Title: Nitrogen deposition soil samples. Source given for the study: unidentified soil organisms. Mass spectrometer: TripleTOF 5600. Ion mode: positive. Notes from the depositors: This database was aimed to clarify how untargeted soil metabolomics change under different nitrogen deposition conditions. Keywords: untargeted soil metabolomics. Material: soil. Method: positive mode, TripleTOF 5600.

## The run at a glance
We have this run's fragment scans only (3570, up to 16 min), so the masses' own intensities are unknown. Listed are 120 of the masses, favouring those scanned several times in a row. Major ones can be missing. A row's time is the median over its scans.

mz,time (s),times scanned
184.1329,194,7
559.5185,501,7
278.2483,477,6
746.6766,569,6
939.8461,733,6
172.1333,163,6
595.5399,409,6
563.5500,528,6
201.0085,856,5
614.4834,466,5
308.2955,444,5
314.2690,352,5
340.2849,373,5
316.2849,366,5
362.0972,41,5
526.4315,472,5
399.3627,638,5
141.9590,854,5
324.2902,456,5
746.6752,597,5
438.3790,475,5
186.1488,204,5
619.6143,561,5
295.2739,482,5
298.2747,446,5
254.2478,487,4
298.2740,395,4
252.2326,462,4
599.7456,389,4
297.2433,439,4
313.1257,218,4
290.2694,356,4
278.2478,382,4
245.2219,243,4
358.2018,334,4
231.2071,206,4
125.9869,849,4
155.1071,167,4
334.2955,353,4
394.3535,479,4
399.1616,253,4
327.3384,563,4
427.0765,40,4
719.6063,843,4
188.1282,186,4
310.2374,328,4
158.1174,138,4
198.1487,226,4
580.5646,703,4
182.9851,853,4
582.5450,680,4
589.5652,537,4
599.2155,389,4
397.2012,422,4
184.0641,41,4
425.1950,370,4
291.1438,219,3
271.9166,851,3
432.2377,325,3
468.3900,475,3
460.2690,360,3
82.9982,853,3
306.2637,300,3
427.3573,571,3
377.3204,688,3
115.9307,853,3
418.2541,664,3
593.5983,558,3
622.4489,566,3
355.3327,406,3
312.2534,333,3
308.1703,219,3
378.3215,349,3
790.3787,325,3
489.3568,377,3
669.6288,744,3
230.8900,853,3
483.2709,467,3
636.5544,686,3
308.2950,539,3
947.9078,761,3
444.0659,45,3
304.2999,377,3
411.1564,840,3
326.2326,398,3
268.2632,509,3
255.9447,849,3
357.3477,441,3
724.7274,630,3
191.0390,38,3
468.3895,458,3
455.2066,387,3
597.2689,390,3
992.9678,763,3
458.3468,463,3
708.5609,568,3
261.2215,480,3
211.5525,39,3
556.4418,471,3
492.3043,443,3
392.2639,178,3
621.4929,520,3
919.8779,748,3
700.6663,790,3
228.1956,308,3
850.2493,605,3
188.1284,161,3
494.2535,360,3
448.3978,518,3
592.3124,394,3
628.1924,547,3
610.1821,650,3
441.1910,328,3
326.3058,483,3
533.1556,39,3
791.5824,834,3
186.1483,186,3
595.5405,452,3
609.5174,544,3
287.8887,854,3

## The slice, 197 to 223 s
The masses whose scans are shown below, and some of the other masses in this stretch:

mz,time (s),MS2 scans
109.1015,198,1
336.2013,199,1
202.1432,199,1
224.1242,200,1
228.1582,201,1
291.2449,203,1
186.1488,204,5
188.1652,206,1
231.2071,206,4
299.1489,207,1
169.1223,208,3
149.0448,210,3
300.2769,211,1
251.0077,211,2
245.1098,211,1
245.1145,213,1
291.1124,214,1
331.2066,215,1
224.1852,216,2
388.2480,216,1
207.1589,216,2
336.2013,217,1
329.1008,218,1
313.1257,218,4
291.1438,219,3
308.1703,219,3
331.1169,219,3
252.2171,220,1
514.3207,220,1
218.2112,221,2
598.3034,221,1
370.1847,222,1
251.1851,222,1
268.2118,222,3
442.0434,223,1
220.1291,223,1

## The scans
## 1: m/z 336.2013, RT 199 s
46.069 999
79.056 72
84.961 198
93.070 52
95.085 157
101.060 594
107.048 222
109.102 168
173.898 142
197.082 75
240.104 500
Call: Tentative composition C15H30NO7+. The call may need more than this one scan. Much of the strong signal is not assigned to this ion.

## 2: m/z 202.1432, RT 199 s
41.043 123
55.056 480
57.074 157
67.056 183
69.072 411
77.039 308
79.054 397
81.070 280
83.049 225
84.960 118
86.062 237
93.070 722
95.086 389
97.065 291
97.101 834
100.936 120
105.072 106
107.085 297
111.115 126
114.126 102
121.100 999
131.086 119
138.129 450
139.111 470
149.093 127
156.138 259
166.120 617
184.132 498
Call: The ion is C10H20NO3+. Estimated probability 1.00. Likely class: Fatty Acyls.
Peaks: 184.132 = C10H18NO2+ (loss of H2O); 156.138 = C9H18NO+ (loss of CH2O2); 139.111 = C9H15O+ (loss of CH5NO2); 138.129 = C9H16N+ (loss of CH2O2 + H2O); 131.086 = C10H11+; 121.100 = C9H13+; 107.085 = C8H11+; 97.101 = C7H13+; 97.065 = C6H9O+; 95.086 = C7H11+; 93.070 = C7H9+; 86.062 = C4H8NO+; 83.049 = C5H7O+; 81.070 = C6H9+; 79.054 = C6H7+; 77.039 = C6H5+

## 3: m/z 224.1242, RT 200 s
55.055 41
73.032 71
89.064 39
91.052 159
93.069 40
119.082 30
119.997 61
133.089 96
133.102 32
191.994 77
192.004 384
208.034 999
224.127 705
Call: The ion is C10H19NNaO3+. Another ion of the same compound would help confirm this. Much of the strong signal is not assigned to this ion.

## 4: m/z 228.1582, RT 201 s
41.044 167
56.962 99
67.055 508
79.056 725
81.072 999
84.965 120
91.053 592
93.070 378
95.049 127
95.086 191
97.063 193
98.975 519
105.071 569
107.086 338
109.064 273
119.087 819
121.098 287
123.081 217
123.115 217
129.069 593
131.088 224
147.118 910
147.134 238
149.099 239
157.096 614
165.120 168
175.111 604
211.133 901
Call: Likely formula C12H18O3 ([M+NH4]+, ion C12H22NO3+). Estimated probability 0.87.
Peaks: 211.133 = C12H19O3+ (loss of NH3); 175.111 = C12H15O+ (loss of 2 H2O + NH3); 147.118 = C11H15+; 129.069 = C10H9+; 123.081 = C8H11O+; 119.087 = C9H11+; 109.064 = C7H9O+; 107.086 = C8H11+; 105.071 = C8H9+; 95.086 = C7H11+; 95.049 = C6H7O+; 93.070 = C7H9+; 79.056 = C6H7+; 67.055 = C5H7+
Candidates for C12H18O3 [M+NH4]+, with the chance of each: Jasmonic acid, CCC=CCC1C(=O)CCC1CC(=O)O: 0.11; something else: 0.89

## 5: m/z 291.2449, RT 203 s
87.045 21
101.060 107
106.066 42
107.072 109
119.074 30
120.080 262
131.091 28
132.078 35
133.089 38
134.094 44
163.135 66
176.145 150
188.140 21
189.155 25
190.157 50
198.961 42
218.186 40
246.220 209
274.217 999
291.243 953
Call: Likely formula C18H30N2O ([M+H]+, ion C18H31N2O+). Estimated probability 0.74. Likely class: Pyridines and derivatives.
Peaks: 291.243 = C18H31N2O+ precursor; 274.217 = C18H28NO+ (loss of NH3); 246.220 = C17H28N+ (loss of CH3NO); 176.145 = C12H18N+; 120.080 = C8H10N+; 106.066 = C7H8N+

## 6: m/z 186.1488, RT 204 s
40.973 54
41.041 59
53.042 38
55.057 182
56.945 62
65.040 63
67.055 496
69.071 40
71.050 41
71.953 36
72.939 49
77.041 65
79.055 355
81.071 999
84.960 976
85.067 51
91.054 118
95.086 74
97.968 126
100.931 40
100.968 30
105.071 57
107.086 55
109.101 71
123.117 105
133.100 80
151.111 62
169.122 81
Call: The ion is C10H20NO2+. Estimated probability 1.00.
Peaks: 169.122 = C10H17O2+ (loss of NH3); 151.111 = C10H15O+ (loss of H2O + NH3); 133.100 = C10H13+ (loss of 2 H2O + NH3); 123.117 = C9H15+ (loss of CH5NO2); 109.101 = C8H13+ (loss of C2H7NO2); 107.086 = C8H11+; 105.071 = C8H9+; 95.086 = C7H11+ (loss of C3H9NO2); 91.054 = C7H7+; 81.071 = C6H9+; 79.055 = C6H7+; 71.050 = C4H7O+; 69.071 = C5H9+; 67.055 = C5H7+; 65.040 = C5H5+

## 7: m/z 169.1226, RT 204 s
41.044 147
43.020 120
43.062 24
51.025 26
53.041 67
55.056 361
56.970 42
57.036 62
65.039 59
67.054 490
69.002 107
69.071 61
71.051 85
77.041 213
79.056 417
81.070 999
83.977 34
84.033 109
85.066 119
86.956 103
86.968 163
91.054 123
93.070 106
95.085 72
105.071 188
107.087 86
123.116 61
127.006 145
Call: The ion is C10H17O2+. Another ion of the same compound would help confirm this. Estimated probability 0.98.
Peaks: 123.116 = C9H15+ (loss of CH2O2); 107.087 = C8H11+ (loss of C2H6O2); 105.071 = C8H9+; 95.085 = C7H11+ (loss of C3H6O2); 93.070 = C7H9+ (loss of C3H8O2); 91.054 = C7H7+; 85.066 = C5H9O+ (loss of C5H8O); 81.070 = C6H9+ (loss of C4H8O2); 69.071 = C5H9+; 67.054 = C5H7+; 65.039 = C5H5+

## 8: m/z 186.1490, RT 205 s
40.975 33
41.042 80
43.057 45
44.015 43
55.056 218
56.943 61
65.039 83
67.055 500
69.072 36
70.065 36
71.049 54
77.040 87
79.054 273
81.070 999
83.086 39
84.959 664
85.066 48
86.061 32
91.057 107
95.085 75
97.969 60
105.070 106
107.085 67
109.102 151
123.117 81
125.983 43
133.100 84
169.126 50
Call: The ion is C10H20NO2+. Estimated probability 1.00.
Peaks: 123.117 = C9H15+ (loss of CH5NO2); 109.102 = C8H13+ (loss of C2H7NO2); 107.085 = C8H11+; 105.070 = C8H9+; 95.085 = C7H11+ (loss of C3H9NO2); 85.066 = C5H9O+; 81.070 = C6H9+; 79.054 = C6H7+; 71.049 = C4H7O+; 67.055 = C5H7+; 65.039 = C5H5+

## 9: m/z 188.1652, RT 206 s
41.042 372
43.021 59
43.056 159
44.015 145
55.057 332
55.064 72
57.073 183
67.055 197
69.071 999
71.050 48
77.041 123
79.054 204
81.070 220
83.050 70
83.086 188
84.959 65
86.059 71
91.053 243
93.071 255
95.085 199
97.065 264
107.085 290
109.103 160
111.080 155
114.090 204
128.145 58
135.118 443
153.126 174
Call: Likely formula C10H21NO2 ([M+H]+, ion C10H22NO2+). Estimated probability 0.97.
Peaks: 153.126 = C10H17O+ (loss of H2O + NH3); 135.118 = C10H15+ (loss of 2 H2O + NH3); 128.145 = C8H18N+ (loss of C2H4O2); 114.090 = C6H12NO+ (loss of C4H10O); 111.080 = C7H11O+; 109.103 = C8H13+; 107.085 = C8H11+; 97.065 = C6H9O+; 95.085 = C7H11+; 93.071 = C7H9+; 91.053 = C7H7+; 83.086 = C6H11+; 83.050 = C5H7O+; 81.070 = C6H9+; 79.054 = C6H7+; 71.050 = C4H7O+; 67.055 = C5H7+

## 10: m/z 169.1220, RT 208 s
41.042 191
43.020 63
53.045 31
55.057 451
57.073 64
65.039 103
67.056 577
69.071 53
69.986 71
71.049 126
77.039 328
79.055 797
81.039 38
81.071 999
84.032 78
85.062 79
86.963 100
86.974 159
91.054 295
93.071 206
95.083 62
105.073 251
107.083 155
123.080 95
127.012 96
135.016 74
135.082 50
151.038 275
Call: The ion is C10H17O2+. Another ion of the same compound would help confirm this. Estimated probability 0.98.
Peaks: 123.080 = C8H11O+ (loss of C2H6O); 93.071 = C7H9+ (loss of C3H8O2); 91.054 = C7H7+; 81.071 = C6H9+ (loss of C4H8O2); 79.055 = C6H7+ (loss of C4H10O2); 77.039 = C6H5+; 71.049 = C4H7O+ (loss of C6H10O); 69.071 = C5H9+; 65.039 = C5H5+

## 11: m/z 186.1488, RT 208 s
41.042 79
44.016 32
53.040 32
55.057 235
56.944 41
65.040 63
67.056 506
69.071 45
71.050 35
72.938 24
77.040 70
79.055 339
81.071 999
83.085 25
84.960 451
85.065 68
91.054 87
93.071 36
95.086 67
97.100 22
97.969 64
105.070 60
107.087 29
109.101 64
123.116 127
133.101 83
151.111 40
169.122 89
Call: The ion is C10H20NO2+. Estimated probability 1.00.
Peaks: 169.122 = C10H17O2+ (loss of NH3); 151.111 = C10H15O+ (loss of H2O + NH3); 133.101 = C10H13+ (loss of 2 H2O + NH3); 123.116 = C9H15+ (loss of CH5NO2); 109.101 = C8H13+ (loss of C2H7NO2); 105.070 = C8H9+; 95.086 = C7H11+ (loss of C3H9NO2); 91.054 = C7H7+; 85.065 = C5H9O+; 81.071 = C6H9+; 79.055 = C6H7+; 77.040 = C6H5+; 69.071 = C5H9+; 65.040 = C5H5+

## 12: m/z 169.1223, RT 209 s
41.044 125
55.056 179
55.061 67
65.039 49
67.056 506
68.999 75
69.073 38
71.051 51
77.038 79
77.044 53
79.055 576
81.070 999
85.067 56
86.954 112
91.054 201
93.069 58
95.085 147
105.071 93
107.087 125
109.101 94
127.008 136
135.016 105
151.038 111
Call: The ion is C10H17O2+. Estimated probability 1.00.
Peaks: 109.101 = C8H13+ (loss of C2H4O2); 107.087 = C8H11+ (loss of C2H6O2); 105.071 = C8H9+; 95.085 = C7H11+ (loss of C3H6O2); 93.069 = C7H9+ (loss of C3H8O2); 91.054 = C7H7+; 81.070 = C6H9+ (loss of C4H8O2); 79.055 = C6H7+ (loss of C4H10O2); 77.038 = C6H5+; 65.039 = C5H5+

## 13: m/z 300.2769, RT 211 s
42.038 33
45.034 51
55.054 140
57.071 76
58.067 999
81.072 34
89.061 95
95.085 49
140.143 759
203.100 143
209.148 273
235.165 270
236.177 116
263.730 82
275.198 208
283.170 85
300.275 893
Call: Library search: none. No confident formula. Low-mass fragments fit 89.061 C4H9O2+, 58.067 C3H8N+, 57.071 C4H9+, 55.054 C4H7+, 45.034 C2H5O+.

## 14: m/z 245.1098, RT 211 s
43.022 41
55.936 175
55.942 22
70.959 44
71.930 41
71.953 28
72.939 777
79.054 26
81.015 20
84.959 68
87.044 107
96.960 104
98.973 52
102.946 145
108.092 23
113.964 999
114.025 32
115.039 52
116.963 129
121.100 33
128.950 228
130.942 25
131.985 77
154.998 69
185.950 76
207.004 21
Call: Reads as inorganic or metal-containing ion. Estimated probability 0.80.

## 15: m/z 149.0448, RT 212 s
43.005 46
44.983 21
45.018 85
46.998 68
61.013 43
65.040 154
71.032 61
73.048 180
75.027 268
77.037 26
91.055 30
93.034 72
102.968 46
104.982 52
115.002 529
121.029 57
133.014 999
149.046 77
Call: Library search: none. No confident formula. Low-mass fragments fit 65.040 C5H5+.

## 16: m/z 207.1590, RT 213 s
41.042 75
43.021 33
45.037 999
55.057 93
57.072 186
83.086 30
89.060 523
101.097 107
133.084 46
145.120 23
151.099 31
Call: Level 2: Triethylene glycol monobutyl ether | C10H22O4 | [M+H]+ | CCCCOCCOCCOCCO. Class: Organic oxygen compounds > Organooxygen compounds.
Peaks: 101.097 = C6H13O+; 89.060 = C4H9O2+

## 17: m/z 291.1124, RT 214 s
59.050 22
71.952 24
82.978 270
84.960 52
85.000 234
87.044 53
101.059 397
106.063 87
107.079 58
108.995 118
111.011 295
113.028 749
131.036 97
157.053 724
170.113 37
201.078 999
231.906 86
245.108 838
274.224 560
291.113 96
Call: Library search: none. No confident formula. Precursor loses CH2O2 to 245.108. Low-mass fragments fit 87.044 C4H7O2+.

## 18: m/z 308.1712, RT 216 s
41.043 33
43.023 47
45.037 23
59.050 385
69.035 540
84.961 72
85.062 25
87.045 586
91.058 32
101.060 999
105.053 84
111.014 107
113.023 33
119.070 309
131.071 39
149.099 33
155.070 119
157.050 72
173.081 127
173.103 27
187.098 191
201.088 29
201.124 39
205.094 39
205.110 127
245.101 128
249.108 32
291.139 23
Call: Likely formula C13H22O7 ([M+NH4]+, ion C13H26NO7+). Estimated probability 0.97. Likely class: Carboxylic acids and derivatives.
Peaks: 245.101 = C11H17O6+; 187.098 = C9H15O4+; 173.081 = C8H13O4+; 157.050 = C7H9O4+; 155.070 = C8H11O3+; 119.070 = C5H11O3+; 101.060 = C5H9O2+; 87.045 = C4H7O2+; 59.050 = C3H7O+
Candidates for C13H22O7 [M+NH4]+, with the chance of each: COC(=O)CC(C)OC(=O)CC(C)OC(=O)CC(C)O: 0.46; something else: 0.54

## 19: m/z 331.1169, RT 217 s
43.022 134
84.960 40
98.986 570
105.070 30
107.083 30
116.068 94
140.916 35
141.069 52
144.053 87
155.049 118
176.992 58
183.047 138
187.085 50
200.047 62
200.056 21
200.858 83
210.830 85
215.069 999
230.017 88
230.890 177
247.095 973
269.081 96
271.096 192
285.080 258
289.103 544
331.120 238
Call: Tentatively Diapocynin, COc1cc(C(C)=O)cc(-c2cc(C(C)=O)cc(OC)c2O)c1O (C18H18O6, [M+H]+). This scan alone may not settle the call. Estimated probability 0.50.
Peaks: 331.120 = C18H19O6+ precursor; 271.096 = C16H15O4+ (loss of C2H4O2); 269.081 = C16H13O4+ (loss of C2H6O2); 247.095 = C14H15O4+ (loss of C4H4O2); 215.069 = C13H11O3+; 155.049 = C11H7O+; 141.069 = C11H9+
Candidates for C18H18O6 [M+H]+, with the chance of each: Diapocynin, COc1cc(C(C)=O)cc(-c2cc(C(C)=O)cc(OC)c2O)c1O: 0.50; [4-(4-acetyloxy-3-methoxyphenyl)-2-methoxyphenyl] acetate, COc1cc(-c2ccc(OC(C)=O)c(OC)c2)ccc1OC(C)=O: 0.16; something else: 0.34

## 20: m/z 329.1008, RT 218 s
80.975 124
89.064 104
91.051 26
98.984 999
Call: Appears at about the same time as scan 18, and together they fit one molecule, C13H22O7, as [M+NH4]+ there and [M+K]+ here. So this ion is probably C13H22KO7+.
Peaks: 98.984 = C2H4KO2+; 80.975 = C2H2KO+

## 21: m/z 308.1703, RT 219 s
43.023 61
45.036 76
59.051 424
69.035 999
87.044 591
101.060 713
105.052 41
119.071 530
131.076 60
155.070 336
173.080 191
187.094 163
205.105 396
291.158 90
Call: Likely formula C13H22O7 ([M+NH4]+, ion C13H26NO7+). Estimated probability 1.00.
Peaks: 173.080 = C8H13O4+; 155.070 = C8H11O3+; 119.071 = C5H11O3+; 101.060 = C5H9O2+; 87.044 = C4H7O2+; 69.035 = C4H5O+
Candidates for C13H22O7 [M+NH4]+, with the chance of each: COC(=O)CC(C)OC(=O)CC(C)OC(=O)CC(C)O: 0.46; something else: 0.54

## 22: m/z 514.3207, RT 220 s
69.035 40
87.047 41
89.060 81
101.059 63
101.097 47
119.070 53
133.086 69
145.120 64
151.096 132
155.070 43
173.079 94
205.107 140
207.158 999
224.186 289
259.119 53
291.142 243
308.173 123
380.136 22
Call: Likely formula C23H44O11 ([M+NH4]+, ion C23H48NO11+). Estimated probability 0.72.
Peaks: 308.173 = C13H26NO7+; 259.119 = C12H19O6+; 207.158 = C10H23O4+; 205.107 = C9H17O5+; 155.070 = C8H11O3+; 151.096 = C6H15O4+; 133.086 = C6H13O3+; 119.070 = C5H11O3+; 101.097 = C6H13O+; 101.059 = C5H9O2+; 89.060 = C4H9O2+; 69.035 = C4H5O+

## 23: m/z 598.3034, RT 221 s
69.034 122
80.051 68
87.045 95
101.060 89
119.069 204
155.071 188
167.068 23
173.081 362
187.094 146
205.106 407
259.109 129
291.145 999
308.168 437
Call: Comes out with scan 18, and the two masses fit one molecule, C13H22O7, as [M+NH4]+ there and [2M+NH4]+ here. That would make the ion C26H48NO14+.
Peaks: 308.168 = C13H26NO7+; 291.145 = C13H23O7+; 205.106 = C9H17O5+; 173.081 = C8H13O4+; 155.071 = C8H11O3+; 119.069 = C5H11O3+; 101.060 = C5H9O2+; 87.045 = C4H7O2+; 69.034 = C4H5O+

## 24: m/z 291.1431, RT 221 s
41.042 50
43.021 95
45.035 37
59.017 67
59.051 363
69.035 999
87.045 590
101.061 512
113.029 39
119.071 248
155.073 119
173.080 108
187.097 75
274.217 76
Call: Appears at about the same time as scan 18, and together they fit one molecule, C13H22O7, as [M+NH4]+ there and [M+H]+ here. Tentatively COC(=O)CC(C)OC(=O)CC(C)OC(=O)CC(C)O (C13H22O7, [M+H]+). Estimated probability 0.53. Likely class: Carboxylic acids and derivatives.
Peaks: 187.097 = C9H15O4+; 173.080 = C8H13O4+; 119.071 = C5H11O3+; 101.061 = C5H9O2+; 87.045 = C4H7O2+; 69.035 = C4H5O+
Candidates for C13H22O7 [M+H]+, with the chance of each: COC(=O)CC(C)OC(=O)CC(C)OC(=O)CC(C)O: 0.53; 3-[3-(4-hydroxybutanoyloxy)pentanoyloxy]butanoic acid, CCC(CC(=O)OC(C)CC(=O)O)OC(=O)CCCO: 0.04; something else: 0.43

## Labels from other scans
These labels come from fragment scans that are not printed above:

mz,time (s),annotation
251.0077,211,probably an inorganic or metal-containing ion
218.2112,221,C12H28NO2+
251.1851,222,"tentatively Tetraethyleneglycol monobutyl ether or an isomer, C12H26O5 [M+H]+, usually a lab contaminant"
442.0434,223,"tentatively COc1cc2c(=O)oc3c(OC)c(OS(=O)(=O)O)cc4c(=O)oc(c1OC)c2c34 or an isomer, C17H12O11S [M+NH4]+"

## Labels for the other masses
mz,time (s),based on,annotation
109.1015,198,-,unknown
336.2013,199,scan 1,tentatively C15H30NO7+ (the spectrum may be mixed)
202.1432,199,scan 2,C10H20NO3+
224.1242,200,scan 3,probably C10H19NNaO3+ (the spectrum may be mixed)
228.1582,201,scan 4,probably C12H18O3 [M+NH4]+
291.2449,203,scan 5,probably C18H30N2O [M+H]+
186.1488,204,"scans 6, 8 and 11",C10H20NO2+
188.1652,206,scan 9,probably C10H21NO2 [M+H]+
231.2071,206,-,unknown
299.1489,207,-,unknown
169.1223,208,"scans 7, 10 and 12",probably C10H17O2+
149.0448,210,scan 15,unknown
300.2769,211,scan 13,unknown
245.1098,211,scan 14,probably an inorganic or metal-containing ion
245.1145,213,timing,"probably [M+K]+ of the molecule that gives 207.1589 (putatively Triethylene glycol monobutyl ether), usually a lab contaminant"
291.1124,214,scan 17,unknown
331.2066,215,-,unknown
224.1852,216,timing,"probably [M+NH4]+ of the molecule that gives 207.1589 (putatively Triethylene glycol monobutyl ether), usually a lab contaminant"
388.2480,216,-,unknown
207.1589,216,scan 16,"putatively Triethylene glycol monobutyl ether, C10H22O4 [M+H]+, usually a lab contaminant"
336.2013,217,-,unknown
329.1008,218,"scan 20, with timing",probably [M+K]+ of the molecule that gives 291.1438 (tentatively COC(=O)CC(C)OC(=O)CC(C)OC(=O)CC(C)O)
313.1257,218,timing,probably [M+Na]+ of the molecule that gives 291.1438 (tentatively COC(=O)CC(C)OC(=O)CC(C)OC(=O)CC(C)O)
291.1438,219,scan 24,"tentatively COC(=O)CC(C)OC(=O)CC(C)OC(=O)CC(C)O, C13H22O7 [M+H]+"
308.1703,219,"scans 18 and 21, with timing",probably [M+NH4]+ of the molecule that gives 291.1438 (tentatively COC(=O)CC(C)OC(=O)CC(C)OC(=O)CC(C)O)
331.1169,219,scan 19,"tentatively Diapocynin, C18H18O6 [M+H]+"
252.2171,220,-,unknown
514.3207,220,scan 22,probably C23H44O11 [M+NH4]+
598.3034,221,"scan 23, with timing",probably [2M+NH4]+ of the molecule that gives 291.1438 (tentatively COC(=O)CC(C)OC(=O)CC(C)OC(=O)CC(C)O)
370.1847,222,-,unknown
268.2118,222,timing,"probably [M+NH4]+ of the molecule that gives 251.1851 (tentatively Tetraethyleneglycol monobutyl ether or an isomer), usually a lab contaminant"
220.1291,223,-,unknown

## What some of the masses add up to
- At 216 s, 3 masses probably come from one molecule, putatively Triethylene glycol monobutyl ether (C10H22O4), usually a lab contaminant: 207.1589 [M+H]+, 224.1852 [M+NH4]+ and 245.1145 [M+K]+.
- At 219 s, 5 masses probably come from one molecule, tentatively COC(=O)CC(C)OC(=O)CC(C)OC(=O)CC(C)O (C13H22O7): 291.1438 [M+H]+, 313.1257 [M+Na]+, 308.1703 [M+NH4]+, 329.1008 [M+K]+ and 598.3034 [2M+NH4]+.
- At 222 s, 2 masses probably come from one molecule, tentatively Tetraethyleneglycol monobutyl ether or an isomer (C12H26O5), usually a lab contaminant: 251.1851 [M+H]+ and 268.2118 [M+NH4]+.